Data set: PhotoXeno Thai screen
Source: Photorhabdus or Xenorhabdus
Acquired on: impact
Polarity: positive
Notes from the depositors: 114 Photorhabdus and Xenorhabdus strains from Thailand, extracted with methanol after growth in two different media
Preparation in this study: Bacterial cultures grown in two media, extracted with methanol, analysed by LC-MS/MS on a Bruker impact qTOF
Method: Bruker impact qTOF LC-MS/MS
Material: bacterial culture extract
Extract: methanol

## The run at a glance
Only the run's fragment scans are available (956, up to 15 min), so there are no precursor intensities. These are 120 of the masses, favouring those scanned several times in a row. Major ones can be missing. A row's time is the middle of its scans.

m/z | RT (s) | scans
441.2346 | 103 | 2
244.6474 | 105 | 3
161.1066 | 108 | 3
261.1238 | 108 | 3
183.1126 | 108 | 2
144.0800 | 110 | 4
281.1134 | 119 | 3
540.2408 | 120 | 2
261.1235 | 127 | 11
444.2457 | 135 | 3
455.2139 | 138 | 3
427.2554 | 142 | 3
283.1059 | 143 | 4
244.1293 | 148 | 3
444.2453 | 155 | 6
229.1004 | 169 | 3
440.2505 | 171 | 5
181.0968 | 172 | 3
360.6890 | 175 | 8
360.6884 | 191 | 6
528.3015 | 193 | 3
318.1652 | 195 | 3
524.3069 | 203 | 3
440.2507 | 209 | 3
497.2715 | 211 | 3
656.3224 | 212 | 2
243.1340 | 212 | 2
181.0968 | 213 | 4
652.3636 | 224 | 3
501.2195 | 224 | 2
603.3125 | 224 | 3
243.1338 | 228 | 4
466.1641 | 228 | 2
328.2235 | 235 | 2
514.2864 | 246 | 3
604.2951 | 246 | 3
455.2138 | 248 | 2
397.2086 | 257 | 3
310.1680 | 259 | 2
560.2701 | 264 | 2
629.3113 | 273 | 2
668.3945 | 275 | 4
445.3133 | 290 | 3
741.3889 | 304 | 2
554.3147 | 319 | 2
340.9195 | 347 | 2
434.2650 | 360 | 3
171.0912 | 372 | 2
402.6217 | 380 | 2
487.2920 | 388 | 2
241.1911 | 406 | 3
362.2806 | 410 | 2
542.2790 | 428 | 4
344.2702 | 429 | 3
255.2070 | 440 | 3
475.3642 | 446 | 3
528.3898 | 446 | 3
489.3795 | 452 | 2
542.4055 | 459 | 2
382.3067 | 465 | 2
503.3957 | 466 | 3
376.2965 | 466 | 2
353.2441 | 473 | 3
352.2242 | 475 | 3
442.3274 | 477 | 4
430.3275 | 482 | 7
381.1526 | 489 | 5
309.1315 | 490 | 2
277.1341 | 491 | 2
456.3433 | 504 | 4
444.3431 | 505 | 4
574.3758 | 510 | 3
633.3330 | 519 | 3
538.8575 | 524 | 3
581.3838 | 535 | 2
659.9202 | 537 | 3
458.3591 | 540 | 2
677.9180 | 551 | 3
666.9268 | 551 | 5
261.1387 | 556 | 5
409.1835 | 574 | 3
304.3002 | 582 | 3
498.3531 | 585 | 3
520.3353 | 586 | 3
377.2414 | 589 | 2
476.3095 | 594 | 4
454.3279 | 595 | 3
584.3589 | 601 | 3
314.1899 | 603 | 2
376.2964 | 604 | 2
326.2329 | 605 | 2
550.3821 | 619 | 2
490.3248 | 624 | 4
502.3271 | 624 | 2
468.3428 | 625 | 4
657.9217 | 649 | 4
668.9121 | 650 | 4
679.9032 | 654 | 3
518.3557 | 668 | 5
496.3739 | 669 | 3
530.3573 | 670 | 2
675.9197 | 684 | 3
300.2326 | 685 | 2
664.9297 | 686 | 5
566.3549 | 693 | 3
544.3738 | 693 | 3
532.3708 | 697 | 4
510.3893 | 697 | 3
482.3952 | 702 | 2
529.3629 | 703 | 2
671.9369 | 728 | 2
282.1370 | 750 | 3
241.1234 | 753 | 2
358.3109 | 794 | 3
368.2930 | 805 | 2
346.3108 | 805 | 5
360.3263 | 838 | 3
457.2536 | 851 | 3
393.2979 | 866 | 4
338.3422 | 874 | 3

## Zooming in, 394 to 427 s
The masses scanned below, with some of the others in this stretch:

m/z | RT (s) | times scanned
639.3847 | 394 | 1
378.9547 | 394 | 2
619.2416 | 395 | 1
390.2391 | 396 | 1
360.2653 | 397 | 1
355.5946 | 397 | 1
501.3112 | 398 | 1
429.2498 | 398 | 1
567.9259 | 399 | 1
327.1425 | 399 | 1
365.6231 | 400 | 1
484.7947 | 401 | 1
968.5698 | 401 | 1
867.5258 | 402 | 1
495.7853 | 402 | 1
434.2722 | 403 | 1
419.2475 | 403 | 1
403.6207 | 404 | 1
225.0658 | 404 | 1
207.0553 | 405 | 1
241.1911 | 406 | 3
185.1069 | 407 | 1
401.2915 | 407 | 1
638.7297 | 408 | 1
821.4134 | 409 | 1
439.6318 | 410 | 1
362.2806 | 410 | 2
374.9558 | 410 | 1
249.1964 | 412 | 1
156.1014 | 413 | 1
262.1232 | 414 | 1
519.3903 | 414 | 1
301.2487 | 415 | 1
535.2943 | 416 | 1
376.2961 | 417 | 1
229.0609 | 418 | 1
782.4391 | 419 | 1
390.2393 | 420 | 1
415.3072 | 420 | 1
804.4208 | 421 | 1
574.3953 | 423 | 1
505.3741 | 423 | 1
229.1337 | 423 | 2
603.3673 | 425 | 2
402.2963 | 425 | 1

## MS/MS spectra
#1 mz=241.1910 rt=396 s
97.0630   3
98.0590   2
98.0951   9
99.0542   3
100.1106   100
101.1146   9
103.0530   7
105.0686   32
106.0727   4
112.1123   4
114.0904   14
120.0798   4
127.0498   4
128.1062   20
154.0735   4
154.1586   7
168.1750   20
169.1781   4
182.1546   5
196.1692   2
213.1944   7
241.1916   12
Ion C13H25N2O2+, likely [M+H]+ of C13H24N2O2; structure open. Estimated probability 0.99. Class: Carboxylic acids and derivatives.
Peaks:
98.0951 = C6H12N+ loss of C7H13NO2
100.1106 = C6H14N+ loss of C7H11NO2
103.0530 = C8H7+
105.0686 = C8H9+
112.1123 = C7H14N+ loss of C6H11NO2
114.0904 = C6H12NO+ loss of C7H13NO
120.0798 = C8H10N+
127.0498 = C5H7N2O2+ loss of C8H18
128.1062 = C7H14NO+ loss of C6H11NO
154.1586 = C10H20N+ loss of C3H5NO2
213.1944 = C12H25N2O+ loss of CO
241.1916 = C13H25N2O2+ precursor
Chance of each structure for C13H24N2O2 [M+H]+:
1-methyl-3,6-bis(2-methylpropyl)piperazine-2,5-dione, CC(C)CC1NC(=O)C(CC(C)C)N(C)C1=O 24%
3,6-di(butan-2-yl)-1-methylpiperazine-2,5-dione, CCC(C)C1NC(=O)C(C(C)CC)N(C)C1=O 19%
CCC(C)C1NC(=O)C(CC(C)C)N(C)C1=O 11%
CCC(C)C1C(=O)NC(CC(C)C)C(=O)N1C 10%
something else 36%

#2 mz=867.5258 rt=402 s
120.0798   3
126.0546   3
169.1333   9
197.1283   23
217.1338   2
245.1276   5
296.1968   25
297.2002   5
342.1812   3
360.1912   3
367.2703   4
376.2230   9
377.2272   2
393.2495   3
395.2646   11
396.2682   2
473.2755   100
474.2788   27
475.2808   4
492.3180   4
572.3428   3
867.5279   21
Best ion formula, uncertain: C45H71N8O9+. Estimated probability 0.66.
Peaks:
169.1333 = C9H17N2O+
197.1283 = C10H17N2O2+
245.1276 = C14H17N2O2+
867.5279 = C45H71N8O9+ precursor

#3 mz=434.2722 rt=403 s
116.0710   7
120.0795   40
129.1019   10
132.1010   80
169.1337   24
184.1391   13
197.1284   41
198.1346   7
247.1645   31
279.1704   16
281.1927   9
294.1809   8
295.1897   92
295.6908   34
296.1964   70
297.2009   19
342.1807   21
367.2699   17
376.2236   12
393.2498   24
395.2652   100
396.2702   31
By mass alone: 120.0795 C8H10N+, 116.0710 C5H10NO2+. Commonly read as 120.0795 (phenylalanine immonium), though other structures fit.

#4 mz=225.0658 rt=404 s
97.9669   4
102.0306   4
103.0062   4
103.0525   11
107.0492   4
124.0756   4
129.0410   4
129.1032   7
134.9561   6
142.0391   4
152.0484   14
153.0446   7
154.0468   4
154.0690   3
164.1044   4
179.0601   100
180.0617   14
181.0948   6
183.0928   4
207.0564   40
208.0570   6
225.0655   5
Best ion formula, uncertain: C13H9N2O2+. Another ion of the same compound would help confirm this. Estimated probability 0.73.
Peaks:
152.0484 = C11H6N+ loss of C2H3NO2
179.0601 = C12H7N2+ loss of CH2O2
225.0655 = C13H9N2O2+ precursor

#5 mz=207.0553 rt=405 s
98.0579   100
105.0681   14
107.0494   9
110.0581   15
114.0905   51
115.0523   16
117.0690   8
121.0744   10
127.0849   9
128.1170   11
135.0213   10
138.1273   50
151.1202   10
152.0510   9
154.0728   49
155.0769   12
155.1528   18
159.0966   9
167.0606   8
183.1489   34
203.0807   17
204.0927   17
Best ion formula, uncertain: C13H7N2O+. This scan alone may not settle the call. Much of the strong signal is not assigned to this ion.

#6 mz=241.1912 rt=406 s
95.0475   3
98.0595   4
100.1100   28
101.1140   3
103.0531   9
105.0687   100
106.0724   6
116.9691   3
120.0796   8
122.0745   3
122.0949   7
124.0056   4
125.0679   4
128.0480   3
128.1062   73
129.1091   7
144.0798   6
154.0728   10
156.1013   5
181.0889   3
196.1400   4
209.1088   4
Ion C13H25N2O2+, likely [M+H]+ of C13H24N2O2; structure open. This scan alone may not settle the call. Estimated probability 0.90.
Peaks:
98.0595 = C5H8NO+ loss of C8H17NO
103.0531 = C8H7+
105.0687 = C8H9+
120.0796 = C8H10N+
122.0949 = C8H12N+ loss of C5H13NO2
128.1062 = C7H14NO+ loss of C6H11NO
156.1013 = C8H14NO2+ loss of C5H11N
Chance of each structure for C13H24N2O2 [M+H]+:
1-methyl-3,6-bis(2-methylpropyl)piperazine-2,5-dione, CC(C)CC1NC(=O)C(CC(C)C)N(C)C1=O 19%
3,6-di(butan-2-yl)-1-methylpiperazine-2,5-dione, CCC(C)C1NC(=O)C(C(C)CC)N(C)C1=O 15%
CCC(C)C1NC(=O)C(CC(C)C)N(C)C1=O 9%
CCC(C)C1C(=O)NC(CC(C)C)C(=O)N1C 8%
something else 49%

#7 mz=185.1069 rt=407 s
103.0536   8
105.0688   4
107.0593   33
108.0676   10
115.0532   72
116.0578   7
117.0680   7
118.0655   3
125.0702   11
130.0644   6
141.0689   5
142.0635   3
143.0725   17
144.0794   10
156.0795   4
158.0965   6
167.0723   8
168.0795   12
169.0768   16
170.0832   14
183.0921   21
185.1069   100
Ion C12H13N2+, likely [M+H]+ of C12H12N2; structure open. Estimated probability 0.93.
Peaks:
103.0536 = C8H7+ loss of C4H6N2
105.0688 = C8H9+ loss of C4H4N2
107.0593 = C6H7N2+ loss of C6H6
108.0676 = C6H8N2+•
115.0532 = C9H7+ loss of C3H6N2
117.0680 = C9H9+ loss of C3H4N2
130.0644 = C9H8N+ loss of C3H5N
141.0689 = C11H9+ loss of CH4N2
142.0635 = C10H8N+ loss of C2H5N
143.0725 = C10H9N+•
144.0794 = C10H10N+ loss of C2H3N
156.0795 = C11H10N+ loss of CH3N
158.0965 = C11H12N+ loss of HCN
167.0723 = C12H9N+•
168.0795 = C12H10N+ loss of NH3
170.0832 = C11H10N2+•
185.1069 = C12H13N2+ precursor
Chance of each structure for C12H12N2 [M+H]+:
2-benzyl-5-methylpyrazine, Cc1cnc(Cc2ccccc2)cn1 20%
2-benzyl-3-methylpyrazine, Cc1nccnc1Cc1ccccc1 16%
2-benzyl-6-methylpyrazine, Cc1cncc(Cc2ccccc2)n1 3%
something else 61%

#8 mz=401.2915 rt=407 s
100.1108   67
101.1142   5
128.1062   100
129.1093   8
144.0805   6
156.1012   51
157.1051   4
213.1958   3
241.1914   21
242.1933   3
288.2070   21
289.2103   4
Formula candidates: C23H37N4O2+, score 0.28. By mass alone: 144.0805 C10H10N+, 100.1108 C6H14N+.

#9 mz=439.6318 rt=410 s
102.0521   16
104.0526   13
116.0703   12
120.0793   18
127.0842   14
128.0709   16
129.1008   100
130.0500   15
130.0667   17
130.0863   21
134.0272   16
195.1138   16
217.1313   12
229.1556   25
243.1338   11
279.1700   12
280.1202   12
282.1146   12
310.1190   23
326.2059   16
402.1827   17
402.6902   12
By mass alone: 130.0863 C6H12NO2+, 128.0709 C6H10NO2+, 120.0793 C8H10N+, 116.0703 C5H10NO2+. Commonly read as 120.0793 (phenylalanine immonium), though other structures fit.

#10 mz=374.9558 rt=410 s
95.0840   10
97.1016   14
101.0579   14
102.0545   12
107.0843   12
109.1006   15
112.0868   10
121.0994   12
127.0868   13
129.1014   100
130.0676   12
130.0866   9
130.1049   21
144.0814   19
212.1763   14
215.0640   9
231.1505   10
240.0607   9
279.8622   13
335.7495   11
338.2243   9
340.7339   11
By mass alone: 127.0868 C6H11N2O+, 109.1006 C8H13+, 107.0843 C8H11+, 102.0545 C4H8NO2+, 97.1016 C7H13+.

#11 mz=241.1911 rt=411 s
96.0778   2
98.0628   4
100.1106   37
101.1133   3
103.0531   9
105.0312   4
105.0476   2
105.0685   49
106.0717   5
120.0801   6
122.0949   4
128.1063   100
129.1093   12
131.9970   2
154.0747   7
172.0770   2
Formula candidates: C13H25N2O2+, score 0.65. Under C13H25N2O2+: fragments: 128.1063 C7H14NO+, 120.0801 C8H10N+, 105.0685 C8H9+, 103.0531 C8H7+, 100.1106 C6H14N+.

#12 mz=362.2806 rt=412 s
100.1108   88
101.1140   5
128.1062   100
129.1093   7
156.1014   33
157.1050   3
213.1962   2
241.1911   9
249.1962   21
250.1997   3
Formula candidates: C21H36N3O2+, score 0.81. The first would be C21H35N3O2 as [M+H]+. Under C21H36N3O2+: peaks explained: 249.1962 C15H25N2O+, 241.1911 C13H25N2O2+, 156.1014 C8H14NO2+, 128.1062 C7H14NO+, 100.1108 C6H14N+.

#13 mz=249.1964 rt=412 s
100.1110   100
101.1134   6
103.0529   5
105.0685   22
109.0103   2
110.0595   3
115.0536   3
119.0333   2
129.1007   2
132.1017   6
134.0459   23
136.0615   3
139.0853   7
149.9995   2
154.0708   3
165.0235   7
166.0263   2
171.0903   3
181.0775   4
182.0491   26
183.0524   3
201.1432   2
Ion C15H25N2O+, likely [M+H]+ of C15H24N2O; structure open. Estimated probability 0.94.
Peaks:
100.1110 = C6H14N+ loss of C9H11NO
103.0529 = C8H7+ loss of C7H18N2O
105.0685 = C8H9+ loss of C7H16N2O
139.0853 = C7H11N2O+ loss of C8H14

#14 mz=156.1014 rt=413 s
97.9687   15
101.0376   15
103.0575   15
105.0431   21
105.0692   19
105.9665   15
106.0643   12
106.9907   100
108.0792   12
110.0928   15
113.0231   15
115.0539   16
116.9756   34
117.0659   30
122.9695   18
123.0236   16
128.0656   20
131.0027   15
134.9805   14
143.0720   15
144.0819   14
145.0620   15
Best ion formula, uncertain: C8H14NO2+. Much of the strong signal is not assigned to this ion.

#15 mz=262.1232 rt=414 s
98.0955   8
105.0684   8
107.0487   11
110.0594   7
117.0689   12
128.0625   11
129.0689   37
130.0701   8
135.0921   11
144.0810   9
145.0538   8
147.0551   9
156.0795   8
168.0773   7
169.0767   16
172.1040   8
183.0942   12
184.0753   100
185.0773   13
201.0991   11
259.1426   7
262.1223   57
Formula candidates: C18H16NO+, score 0.49. Losses from the precursor: C6H6 to 184.0753. By mass alone: 156.0795 C11H10N+, 129.0689 C10H9+, 117.0689 C9H9+, 98.0955 C6H12N+.

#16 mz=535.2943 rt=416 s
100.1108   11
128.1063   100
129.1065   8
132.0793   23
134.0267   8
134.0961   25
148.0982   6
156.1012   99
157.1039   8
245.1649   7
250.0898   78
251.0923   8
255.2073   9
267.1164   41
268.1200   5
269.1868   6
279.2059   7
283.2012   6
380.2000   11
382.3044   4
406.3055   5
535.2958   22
Best ion formula, uncertain: C27H43N4O5S+. Estimated probability 0.54.
Peaks:
100.1108 = C6H14N+
128.1063 = C7H14NO+
132.0793 = C9H10N+
134.0267 = C4H8NO2S+
134.0961 = C9H12N+
156.1012 = C8H14NO2+
255.2073 = C19H27+
279.2059 = C16H27N2O2+
283.2012 = C15H27N2O3+
382.3044 = C21H40N3O3+ loss of C6H3NO2S
406.3055 = C23H40N3O3+ loss of C4H3NO2S
535.2958 = C27H43N4O5S+ precursor
Chance of each structure for C27H42N4O5S [M+H]+:
CSCCC(NC(=O)C(CC(C)C)NC(=O)C(CC(C)C)NC(C)=O)C(=O)C(=O)NCc1ccccc1 22%
something else 78%

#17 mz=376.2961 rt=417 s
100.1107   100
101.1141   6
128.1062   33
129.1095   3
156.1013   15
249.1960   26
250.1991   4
Ion C22H38N3O2+, likely [M+H]+ of C22H37N3O2; structure open. Estimated probability 0.89.
Peaks:
100.1107 = C6H14N+
128.1062 = C7H14NO+
156.1013 = C8H14NO2+
249.1960 = C15H25N2O+ loss of C7H13NO
Chance of each structure for C22H37N3O2 [M+H]+:
CNC(CC(C)C)C(=O)N(C)C(CC(C)C)C(=O)NCCc1ccccc1 (in silico) 15%
something else 85%

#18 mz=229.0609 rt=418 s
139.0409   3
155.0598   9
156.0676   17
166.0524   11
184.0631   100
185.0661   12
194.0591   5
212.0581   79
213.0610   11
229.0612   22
Ion C12H9N2O3+, likely [M+H]+ of C12H8N2O3; structure open. Estimated probability 0.97.
Peaks:
155.0598 = C10H7N2+ loss of C2H2O3
156.0676 = C10H8N2+•
166.0524 = C11H6N2+•
184.0631 = C11H8N2O+•
212.0581 = C12H8N2O2+•
229.0612 = C12H9N2O3+ precursor
Chance of each structure for C12H8N2O3 [M+H]+:
1,6-dihydroxyphenazin-5-ium-5-olate, [O-][n+]1c2cccc(O)c2nc2cccc(O)c21 26%
3,6-dihydroxyphenazin-5-ium-5-olate, [O-][n+]1c2cc(O)ccc2nc2cccc(O)c21 12%
something else 62%

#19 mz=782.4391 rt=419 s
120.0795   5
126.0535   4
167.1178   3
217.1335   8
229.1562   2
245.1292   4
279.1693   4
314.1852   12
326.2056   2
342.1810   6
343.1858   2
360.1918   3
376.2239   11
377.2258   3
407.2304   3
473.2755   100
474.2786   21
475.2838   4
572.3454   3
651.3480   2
Best ion formula, uncertain: C40H60N7O9+. Estimated probability 0.68.
Peaks:
120.0795 = C8H10N+
126.0535 = C6H8NO2+
217.1335 = C13H17N2O+
279.1693 = C15H23N2O3+
314.1852 = C18H24N3O2+

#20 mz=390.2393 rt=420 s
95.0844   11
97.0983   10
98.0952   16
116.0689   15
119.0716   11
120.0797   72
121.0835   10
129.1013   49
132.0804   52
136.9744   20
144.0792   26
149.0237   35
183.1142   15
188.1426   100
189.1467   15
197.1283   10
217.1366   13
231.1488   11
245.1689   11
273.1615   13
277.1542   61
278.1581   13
Best ion formula, uncertain: C21H32N3O4+. This scan alone may not settle the call. Estimated probability 0.74.
Peaks:
95.0844 = C7H11+
98.0952 = C6H12N+
116.0689 = C5H10NO2+
119.0716 = C8H9N+•
120.0797 = C8H10N+
132.0804 = C9H10N+
144.0792 = C10H10N+
188.1426 = C13H18N+
197.1283 = C10H17N2O2+ loss of C11H15NO2
231.1488 = C14H19N2O+ loss of C7H13NO3
277.1542 = C15H21N2O3+ loss of C6H11NO

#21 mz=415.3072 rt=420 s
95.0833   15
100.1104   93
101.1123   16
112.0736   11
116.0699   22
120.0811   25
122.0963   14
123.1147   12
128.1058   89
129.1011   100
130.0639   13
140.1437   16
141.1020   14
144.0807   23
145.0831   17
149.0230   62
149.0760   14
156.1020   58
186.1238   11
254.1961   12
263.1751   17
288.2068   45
By mass alone: 156.1020 C8H14NO2+, 144.0807 C10H10N+, 141.1020 C7H13N2O+, 130.0639 C9H8N+, 122.0963 C8H12N+, 120.0811 C8H10N+, 116.0699 C5H10NO2+, 100.1104 C6H14N+. Commonly read as 120.0811 (phenylalanine immonium), though other structures fit.

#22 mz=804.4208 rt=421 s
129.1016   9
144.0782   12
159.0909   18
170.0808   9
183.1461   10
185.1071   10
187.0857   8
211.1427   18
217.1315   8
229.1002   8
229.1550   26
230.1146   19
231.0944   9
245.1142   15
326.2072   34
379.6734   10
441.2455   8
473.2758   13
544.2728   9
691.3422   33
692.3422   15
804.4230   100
By mass alone: 170.0808 C8H12NO3+.

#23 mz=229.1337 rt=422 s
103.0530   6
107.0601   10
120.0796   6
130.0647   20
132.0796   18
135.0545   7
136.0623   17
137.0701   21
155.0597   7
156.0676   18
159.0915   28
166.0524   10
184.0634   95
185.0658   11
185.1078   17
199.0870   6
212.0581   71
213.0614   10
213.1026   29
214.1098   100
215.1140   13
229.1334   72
Ion C14H17N2O+, likely [M+H]+ of C14H16N2O; structure open.

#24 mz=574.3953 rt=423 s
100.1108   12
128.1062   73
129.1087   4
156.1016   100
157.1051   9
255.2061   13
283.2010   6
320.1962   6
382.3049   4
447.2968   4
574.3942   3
By mass alone: 156.1016 C8H14NO2+, 100.1108 C6H14N+.

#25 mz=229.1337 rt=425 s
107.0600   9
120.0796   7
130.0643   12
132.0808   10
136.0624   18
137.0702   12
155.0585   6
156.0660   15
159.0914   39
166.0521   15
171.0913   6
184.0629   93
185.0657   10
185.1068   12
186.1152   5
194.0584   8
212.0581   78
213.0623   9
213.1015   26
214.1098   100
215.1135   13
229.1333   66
Ion C14H17N2O+, likely [M+H]+ of C14H16N2O; structure open. Estimated probability 0.95.
Peaks:
107.0600 = C6H7N2+ loss of C8H10O
120.0796 = C8H10N+ loss of C6H7NO
130.0643 = C9H8N+ loss of C5H9NO
132.0808 = C9H10N+ loss of C5H7NO
136.0624 = C7H8N2O+•
137.0702 = C7H9N2O+ loss of C7H8
155.0585 = C10H7N2+ loss of C4H10O
156.0660 = C10H8N2+•
159.0914 = C10H11N2+ loss of C4H6O
171.0913 = C11H11N2+ loss of C3H6O
185.1068 = C12H13N2+ loss of C2H4O
213.1015 = C13H13N2O+ loss of CH4
214.1098 = C13H14N2O+•
229.1333 = C14H17N2O+ precursor
Chance of each structure for C14H16N2O [M+H]+:
Aureusimine B, CC(C)c1ncc(Cc2ccccc2)[nH]c1=O 28%
something else 72%

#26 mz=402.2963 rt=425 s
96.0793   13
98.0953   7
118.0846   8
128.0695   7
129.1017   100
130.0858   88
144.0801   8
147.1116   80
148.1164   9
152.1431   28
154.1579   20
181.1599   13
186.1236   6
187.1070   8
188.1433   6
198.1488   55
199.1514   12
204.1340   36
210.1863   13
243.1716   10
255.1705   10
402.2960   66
Ion C20H40N3O5+, likely [M+H]+ of C20H39N3O5; structure open. Estimated probability 0.94.
Peaks:
96.0793 = C6H10N+
98.0953 = C6H12N+
118.0846 = C5H12NO2+
128.0695 = C6H10NO2+
130.0858 = C6H12NO2+
144.0801 = C10H10N+
147.1116 = C6H15N2O2+
152.1431 = C10H18N+
154.1579 = C10H20N+
187.1070 = C8H15N2O3+
188.1433 = C13H18N+
198.1488 = C11H20NO2+
243.1716 = C17H23O+
255.1705 = C13H23N2O3+ loss of C7H17NO2
402.2960 = C20H40N3O5+ precursor
Chance of each structure for C20H39N3O5 [M+H]+:
CCCCCCCCCC(O)CC(=O)NCC(=O)NC(CCCCN)C(=O)O (in silico) 17%
something else 83%

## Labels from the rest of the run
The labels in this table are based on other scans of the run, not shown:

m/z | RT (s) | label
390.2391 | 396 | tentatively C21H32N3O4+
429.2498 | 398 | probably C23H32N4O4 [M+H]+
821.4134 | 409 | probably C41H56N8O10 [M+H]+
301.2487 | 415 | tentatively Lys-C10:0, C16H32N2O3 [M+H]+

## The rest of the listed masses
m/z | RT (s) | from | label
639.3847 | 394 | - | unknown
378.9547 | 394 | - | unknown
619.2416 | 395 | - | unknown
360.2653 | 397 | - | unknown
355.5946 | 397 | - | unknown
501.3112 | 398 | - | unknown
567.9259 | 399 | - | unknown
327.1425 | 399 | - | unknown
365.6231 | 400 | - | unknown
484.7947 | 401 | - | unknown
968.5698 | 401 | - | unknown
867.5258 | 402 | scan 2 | tentatively C45H71N8O9+
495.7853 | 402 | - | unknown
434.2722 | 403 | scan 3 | unknown
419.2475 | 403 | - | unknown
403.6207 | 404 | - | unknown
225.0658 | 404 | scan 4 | tentatively C13H9N2O2+
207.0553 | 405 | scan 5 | tentatively C13H7N2O+ (the spectrum may be mixed)
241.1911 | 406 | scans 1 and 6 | probably C13H24N2O2 [M+H]+
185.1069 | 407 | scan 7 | probably C12H12N2 [M+H]+
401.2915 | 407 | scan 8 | unknown
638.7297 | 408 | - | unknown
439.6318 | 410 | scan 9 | unknown
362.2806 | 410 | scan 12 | unknown
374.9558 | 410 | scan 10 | unknown
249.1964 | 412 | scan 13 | probably C15H24N2O [M+H]+
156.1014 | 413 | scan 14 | tentatively C8H14NO2+ (the spectrum may be mixed)
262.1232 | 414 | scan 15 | unknown
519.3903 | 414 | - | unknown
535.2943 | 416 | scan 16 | tentatively C27H43N4O5S+
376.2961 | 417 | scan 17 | probably C22H37N3O2 [M+H]+
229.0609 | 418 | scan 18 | probably C12H8N2O3 [M+H]+
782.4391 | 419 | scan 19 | tentatively C40H60N7O9+
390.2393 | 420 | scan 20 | tentatively C21H32N3O4+
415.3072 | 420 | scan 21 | unknown
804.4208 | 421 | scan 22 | unknown
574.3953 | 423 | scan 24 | unknown
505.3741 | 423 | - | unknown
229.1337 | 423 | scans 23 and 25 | probably C14H16N2O [M+H]+
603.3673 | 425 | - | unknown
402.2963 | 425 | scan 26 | probably C20H39N3O5 [M+H]+